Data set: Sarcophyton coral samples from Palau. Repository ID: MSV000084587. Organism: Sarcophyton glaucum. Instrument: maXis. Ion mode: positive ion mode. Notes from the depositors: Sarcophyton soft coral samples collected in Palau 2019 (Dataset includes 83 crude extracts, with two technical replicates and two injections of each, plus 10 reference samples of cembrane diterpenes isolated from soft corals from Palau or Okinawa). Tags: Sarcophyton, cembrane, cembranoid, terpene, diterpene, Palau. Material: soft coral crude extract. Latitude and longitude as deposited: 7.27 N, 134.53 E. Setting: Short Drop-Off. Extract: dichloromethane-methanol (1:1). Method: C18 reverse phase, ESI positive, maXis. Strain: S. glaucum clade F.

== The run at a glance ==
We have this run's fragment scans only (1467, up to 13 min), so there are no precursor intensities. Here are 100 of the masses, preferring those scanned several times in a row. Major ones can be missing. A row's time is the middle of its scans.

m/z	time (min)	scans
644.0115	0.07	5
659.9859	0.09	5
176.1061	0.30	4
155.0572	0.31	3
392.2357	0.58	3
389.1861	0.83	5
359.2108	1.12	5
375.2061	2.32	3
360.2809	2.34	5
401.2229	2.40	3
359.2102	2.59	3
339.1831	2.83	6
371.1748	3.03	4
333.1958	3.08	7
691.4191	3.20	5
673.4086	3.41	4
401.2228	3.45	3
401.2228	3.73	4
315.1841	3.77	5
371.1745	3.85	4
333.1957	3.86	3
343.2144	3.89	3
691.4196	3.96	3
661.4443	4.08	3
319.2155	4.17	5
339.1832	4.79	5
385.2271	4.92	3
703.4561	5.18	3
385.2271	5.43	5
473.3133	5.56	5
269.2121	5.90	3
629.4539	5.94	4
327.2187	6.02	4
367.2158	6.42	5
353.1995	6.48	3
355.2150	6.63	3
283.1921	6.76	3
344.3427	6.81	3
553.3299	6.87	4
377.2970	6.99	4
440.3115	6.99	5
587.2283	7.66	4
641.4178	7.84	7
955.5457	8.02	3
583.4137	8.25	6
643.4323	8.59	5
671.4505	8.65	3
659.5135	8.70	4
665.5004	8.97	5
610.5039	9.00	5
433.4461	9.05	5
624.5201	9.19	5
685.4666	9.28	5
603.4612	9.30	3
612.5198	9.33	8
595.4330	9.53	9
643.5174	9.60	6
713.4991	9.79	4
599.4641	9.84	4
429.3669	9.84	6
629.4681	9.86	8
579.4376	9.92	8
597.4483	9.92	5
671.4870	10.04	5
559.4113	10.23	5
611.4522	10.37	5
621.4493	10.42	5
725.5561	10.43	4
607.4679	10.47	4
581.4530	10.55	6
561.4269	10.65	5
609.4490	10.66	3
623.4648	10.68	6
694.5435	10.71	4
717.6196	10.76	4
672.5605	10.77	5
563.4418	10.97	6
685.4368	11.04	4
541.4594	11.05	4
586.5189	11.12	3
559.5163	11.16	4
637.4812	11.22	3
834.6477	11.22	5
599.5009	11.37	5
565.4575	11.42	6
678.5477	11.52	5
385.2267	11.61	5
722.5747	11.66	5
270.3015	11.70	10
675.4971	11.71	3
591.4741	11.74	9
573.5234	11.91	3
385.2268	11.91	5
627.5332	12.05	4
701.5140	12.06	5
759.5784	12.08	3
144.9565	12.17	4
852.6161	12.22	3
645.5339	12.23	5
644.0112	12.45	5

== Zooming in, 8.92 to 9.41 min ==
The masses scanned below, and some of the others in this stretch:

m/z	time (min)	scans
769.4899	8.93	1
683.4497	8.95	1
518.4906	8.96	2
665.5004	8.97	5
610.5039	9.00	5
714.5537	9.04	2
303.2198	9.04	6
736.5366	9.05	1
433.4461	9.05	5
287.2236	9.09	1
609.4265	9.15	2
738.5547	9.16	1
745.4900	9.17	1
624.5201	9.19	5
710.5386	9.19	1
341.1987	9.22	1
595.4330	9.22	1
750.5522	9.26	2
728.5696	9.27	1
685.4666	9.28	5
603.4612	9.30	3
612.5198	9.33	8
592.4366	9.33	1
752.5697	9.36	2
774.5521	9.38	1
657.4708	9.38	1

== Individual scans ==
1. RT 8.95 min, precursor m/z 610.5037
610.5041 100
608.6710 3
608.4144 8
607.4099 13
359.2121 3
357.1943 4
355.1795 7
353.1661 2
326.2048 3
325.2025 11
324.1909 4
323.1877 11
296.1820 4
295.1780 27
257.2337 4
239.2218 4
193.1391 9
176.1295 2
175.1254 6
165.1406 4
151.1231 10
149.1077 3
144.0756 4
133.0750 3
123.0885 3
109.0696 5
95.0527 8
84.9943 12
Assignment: Fragments with one fitting formula: 151.1231 C9H15N2+, 149.1077 C9H13N2+. No formula scored well. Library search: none.

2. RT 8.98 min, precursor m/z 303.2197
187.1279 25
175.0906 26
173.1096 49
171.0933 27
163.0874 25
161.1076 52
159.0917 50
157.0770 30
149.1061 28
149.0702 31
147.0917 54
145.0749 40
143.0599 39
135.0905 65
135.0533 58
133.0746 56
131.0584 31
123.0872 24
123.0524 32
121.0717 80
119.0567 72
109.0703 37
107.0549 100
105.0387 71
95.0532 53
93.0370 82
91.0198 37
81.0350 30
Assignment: Fragments with one fitting formula: 161.1076 C10H13N2+. No formula scored well. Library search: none.

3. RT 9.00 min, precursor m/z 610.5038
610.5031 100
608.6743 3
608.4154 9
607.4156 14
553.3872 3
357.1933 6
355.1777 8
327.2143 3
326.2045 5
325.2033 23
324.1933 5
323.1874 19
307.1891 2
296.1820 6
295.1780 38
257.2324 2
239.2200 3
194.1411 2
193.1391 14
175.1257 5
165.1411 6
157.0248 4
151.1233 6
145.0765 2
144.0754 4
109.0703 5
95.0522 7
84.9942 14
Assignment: Fragments with one fitting formula: 151.1233 C9H15N2+, 145.0765 C9H9N2+. No formula scored well. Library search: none.

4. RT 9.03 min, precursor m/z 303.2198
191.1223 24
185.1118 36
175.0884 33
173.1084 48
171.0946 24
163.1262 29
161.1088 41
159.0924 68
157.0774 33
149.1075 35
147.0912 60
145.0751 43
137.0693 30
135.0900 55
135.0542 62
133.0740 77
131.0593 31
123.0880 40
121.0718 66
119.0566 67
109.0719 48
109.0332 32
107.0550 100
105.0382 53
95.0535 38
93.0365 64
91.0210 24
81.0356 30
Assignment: Fragments with one fitting formula: 149.1075 C9H13N2+. No formula scored well. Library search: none.

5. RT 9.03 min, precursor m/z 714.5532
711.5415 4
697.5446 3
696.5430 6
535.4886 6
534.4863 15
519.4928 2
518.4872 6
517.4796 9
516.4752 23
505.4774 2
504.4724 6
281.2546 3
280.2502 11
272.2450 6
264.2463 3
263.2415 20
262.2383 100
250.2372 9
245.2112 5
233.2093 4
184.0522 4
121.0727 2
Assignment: Tentatively the lipid HexCer 34:2;O3 (C40H75NO9, [M+H]+). Estimated probability 0.51.
Assigned peaks:
  245.2112 C14H29O3+
  262.2383 C14H32NO3+
  534.4863 C34H64NO3+
  696.5430 C40H74NO8+

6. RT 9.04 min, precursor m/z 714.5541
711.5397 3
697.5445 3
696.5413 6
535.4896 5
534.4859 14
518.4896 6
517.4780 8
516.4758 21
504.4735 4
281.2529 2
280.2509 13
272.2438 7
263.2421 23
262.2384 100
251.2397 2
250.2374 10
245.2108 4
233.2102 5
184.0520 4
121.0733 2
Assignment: Tentatively the lipid HexCer 34:2;O3 (C40H75NO9, [M+H]+). Estimated probability 0.51.
Assigned peaks:
  233.2102 C13H29O3+
  245.2108 C14H29O3+
  262.2384 C14H32NO3+
  516.4758 C34H62NO2+
  696.5413 C40H74NO8+

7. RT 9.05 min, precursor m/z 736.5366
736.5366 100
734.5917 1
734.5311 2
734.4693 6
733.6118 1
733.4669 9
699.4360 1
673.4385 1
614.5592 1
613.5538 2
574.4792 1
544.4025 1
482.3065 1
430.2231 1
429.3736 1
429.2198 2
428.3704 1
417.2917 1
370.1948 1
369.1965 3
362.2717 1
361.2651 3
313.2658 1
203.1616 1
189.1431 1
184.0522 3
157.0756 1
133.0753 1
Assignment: Elutes with scan 5, and the two masses fit one molecule, C40H75NO9, as [M+H]+ there and [M+Na]+ here. That would make the ion C40H75NNaO9+.

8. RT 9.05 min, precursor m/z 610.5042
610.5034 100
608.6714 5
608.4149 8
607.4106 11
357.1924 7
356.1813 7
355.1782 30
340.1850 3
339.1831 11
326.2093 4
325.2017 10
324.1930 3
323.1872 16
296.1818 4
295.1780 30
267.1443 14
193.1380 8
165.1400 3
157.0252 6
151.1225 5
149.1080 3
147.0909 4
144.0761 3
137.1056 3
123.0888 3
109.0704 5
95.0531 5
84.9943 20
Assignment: Fragments with one fitting formula: 151.1225 C9H15N2+. No formula scored well. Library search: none.

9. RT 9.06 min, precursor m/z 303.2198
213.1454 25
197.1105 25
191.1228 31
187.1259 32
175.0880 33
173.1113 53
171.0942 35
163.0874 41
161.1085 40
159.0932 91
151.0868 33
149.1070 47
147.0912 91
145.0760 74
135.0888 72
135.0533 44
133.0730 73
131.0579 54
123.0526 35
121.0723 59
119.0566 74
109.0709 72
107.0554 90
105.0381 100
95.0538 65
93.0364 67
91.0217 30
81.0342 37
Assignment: Fragments with one fitting formula: 151.0868 C8H11N2O+, 145.0760 C9H9N2+. No formula scored well. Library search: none.

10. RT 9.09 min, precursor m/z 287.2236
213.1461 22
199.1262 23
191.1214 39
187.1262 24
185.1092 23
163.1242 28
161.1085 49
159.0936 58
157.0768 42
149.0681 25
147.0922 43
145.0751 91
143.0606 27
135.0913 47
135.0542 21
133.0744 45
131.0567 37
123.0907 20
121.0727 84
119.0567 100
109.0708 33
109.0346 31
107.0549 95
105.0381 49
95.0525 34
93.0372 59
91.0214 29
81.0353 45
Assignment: Fragments with one fitting formula: 143.0606 C9H7N2+, 135.0913 C8H11N2+. No formula scored well. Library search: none.

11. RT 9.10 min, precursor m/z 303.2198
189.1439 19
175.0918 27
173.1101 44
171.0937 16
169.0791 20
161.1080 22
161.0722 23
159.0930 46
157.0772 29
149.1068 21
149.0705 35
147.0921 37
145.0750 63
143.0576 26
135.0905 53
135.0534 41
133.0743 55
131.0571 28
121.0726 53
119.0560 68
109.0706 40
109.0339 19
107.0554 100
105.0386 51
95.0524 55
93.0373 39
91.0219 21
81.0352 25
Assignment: No formula scored well. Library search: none.

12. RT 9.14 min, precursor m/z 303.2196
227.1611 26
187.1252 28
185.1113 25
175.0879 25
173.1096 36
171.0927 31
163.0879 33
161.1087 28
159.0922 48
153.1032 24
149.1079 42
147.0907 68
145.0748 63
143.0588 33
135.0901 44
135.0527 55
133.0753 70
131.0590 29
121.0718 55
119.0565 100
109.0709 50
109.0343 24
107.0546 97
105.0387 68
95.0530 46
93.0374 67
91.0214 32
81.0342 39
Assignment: Fragments with one fitting formula: 149.1079 C9H13N2+. No formula scored well. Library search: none.

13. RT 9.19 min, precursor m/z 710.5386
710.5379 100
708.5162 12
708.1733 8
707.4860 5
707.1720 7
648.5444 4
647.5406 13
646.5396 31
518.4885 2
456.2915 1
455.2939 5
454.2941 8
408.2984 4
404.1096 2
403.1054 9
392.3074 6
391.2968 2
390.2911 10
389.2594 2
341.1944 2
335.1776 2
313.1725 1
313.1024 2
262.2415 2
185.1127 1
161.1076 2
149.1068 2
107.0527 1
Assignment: Fragments with one fitting formula: 161.1076 C10H13N2+, 149.1068 C9H13N2+. No formula scored well. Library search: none.

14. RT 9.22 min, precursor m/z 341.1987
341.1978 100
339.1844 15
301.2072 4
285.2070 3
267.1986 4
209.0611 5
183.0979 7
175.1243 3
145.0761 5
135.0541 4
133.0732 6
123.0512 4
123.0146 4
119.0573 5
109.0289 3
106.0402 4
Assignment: Precursor loses C2H2O3 to 267.1986. Fragments with one fitting formula: 145.0761 C9H9N2+, 109.0289 C6H5O2+, 106.0402 C5H4N3+. No formula scored well. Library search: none.

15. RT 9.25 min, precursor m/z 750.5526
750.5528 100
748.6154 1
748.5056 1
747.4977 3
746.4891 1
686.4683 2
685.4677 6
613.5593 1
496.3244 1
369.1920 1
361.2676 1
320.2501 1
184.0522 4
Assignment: Ion formula probably C41H77NNaO9+. This ion alone may not settle the call.

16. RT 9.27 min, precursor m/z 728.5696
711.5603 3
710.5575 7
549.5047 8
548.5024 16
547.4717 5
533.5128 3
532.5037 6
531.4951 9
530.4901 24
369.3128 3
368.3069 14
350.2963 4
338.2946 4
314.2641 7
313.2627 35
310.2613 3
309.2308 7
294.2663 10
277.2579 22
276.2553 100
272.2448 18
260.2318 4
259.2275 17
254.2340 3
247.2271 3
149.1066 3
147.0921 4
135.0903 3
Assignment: Ion formula probably C41H78NO9+. This scan alone may not settle the call.

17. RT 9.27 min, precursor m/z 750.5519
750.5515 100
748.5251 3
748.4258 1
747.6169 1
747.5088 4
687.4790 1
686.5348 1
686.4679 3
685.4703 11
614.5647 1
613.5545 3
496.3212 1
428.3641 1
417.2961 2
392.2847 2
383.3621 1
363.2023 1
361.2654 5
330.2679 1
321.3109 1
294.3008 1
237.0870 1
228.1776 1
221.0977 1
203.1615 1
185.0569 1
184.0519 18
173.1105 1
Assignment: Ion formula probably C41H77NNaO9+. This ion alone may not settle the call.

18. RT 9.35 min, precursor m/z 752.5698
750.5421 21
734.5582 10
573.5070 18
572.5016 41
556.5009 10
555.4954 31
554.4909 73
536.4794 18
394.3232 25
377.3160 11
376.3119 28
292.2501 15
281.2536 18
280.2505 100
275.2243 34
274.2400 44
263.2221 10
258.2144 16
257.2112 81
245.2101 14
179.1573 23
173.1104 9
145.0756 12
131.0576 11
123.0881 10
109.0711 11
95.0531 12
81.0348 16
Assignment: Ion formula probably C43H78NO9+. This ion alone may not settle the call.

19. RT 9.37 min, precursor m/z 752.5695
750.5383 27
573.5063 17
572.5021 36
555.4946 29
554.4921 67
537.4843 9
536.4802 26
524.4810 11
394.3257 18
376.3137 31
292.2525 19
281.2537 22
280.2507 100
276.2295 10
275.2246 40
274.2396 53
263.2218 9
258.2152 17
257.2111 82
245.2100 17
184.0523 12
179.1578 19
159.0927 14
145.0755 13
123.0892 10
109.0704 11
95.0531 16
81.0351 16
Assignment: Ion formula probably C43H78NO9+. This ion alone may not settle the call.

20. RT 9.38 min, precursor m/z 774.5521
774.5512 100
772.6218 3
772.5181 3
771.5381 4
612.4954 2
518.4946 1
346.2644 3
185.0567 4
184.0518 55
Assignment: Likely the lipid HexCer 37:4;O3 (C43H77NO9, [M+Na]+). This scan alone may not settle the call. Estimated probability 0.75.
Assigned peaks:
  184.0518 C12H8O2+•
  774.5512 precursor

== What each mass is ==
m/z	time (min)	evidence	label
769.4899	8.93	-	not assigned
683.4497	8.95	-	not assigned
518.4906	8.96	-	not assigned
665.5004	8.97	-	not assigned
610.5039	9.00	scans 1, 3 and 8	not assigned
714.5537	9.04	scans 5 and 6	tentatively HexCer 34:2;O3, C40H75NO9 [M+H]+
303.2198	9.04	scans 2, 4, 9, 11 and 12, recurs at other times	not assigned (perhaps background, or a peak's tail)
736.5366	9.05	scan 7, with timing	probably [M+Na]+ of the molecule that gives 714.5537 (tentatively HexCer 34:2;O3)
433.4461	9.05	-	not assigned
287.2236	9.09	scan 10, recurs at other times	not assigned (perhaps background, or a peak's tail)
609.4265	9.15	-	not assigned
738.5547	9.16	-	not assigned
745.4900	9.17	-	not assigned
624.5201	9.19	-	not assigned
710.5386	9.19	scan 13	not assigned
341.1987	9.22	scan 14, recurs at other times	not assigned (perhaps background, or a peak's tail)
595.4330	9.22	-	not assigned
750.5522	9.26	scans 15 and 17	tentatively C41H77NNaO9+
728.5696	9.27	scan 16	tentatively C41H78NO9+
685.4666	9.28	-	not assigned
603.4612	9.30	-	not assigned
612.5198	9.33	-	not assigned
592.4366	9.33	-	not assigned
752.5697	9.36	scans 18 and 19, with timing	probably [M+H]+ of the molecule that gives 774.5521 (likely HexCer 37:4;O3)
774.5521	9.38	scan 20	likely HexCer 37:4;O3, C43H77NO9 [M+Na]+
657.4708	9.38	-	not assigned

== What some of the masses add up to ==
- At 9.04 min, 2 masses probably come from one molecule, tentatively HexCer 34:2;O3 (C40H75NO9): 714.5537 [M+H]+ and 736.5366 [M+Na]+.
- At 9.38 min, 2 masses probably come from one molecule, likely HexCer 37:4;O3 (C43H77NO9): 774.5521 [M+Na]+ and 752.5697 [M+H]+.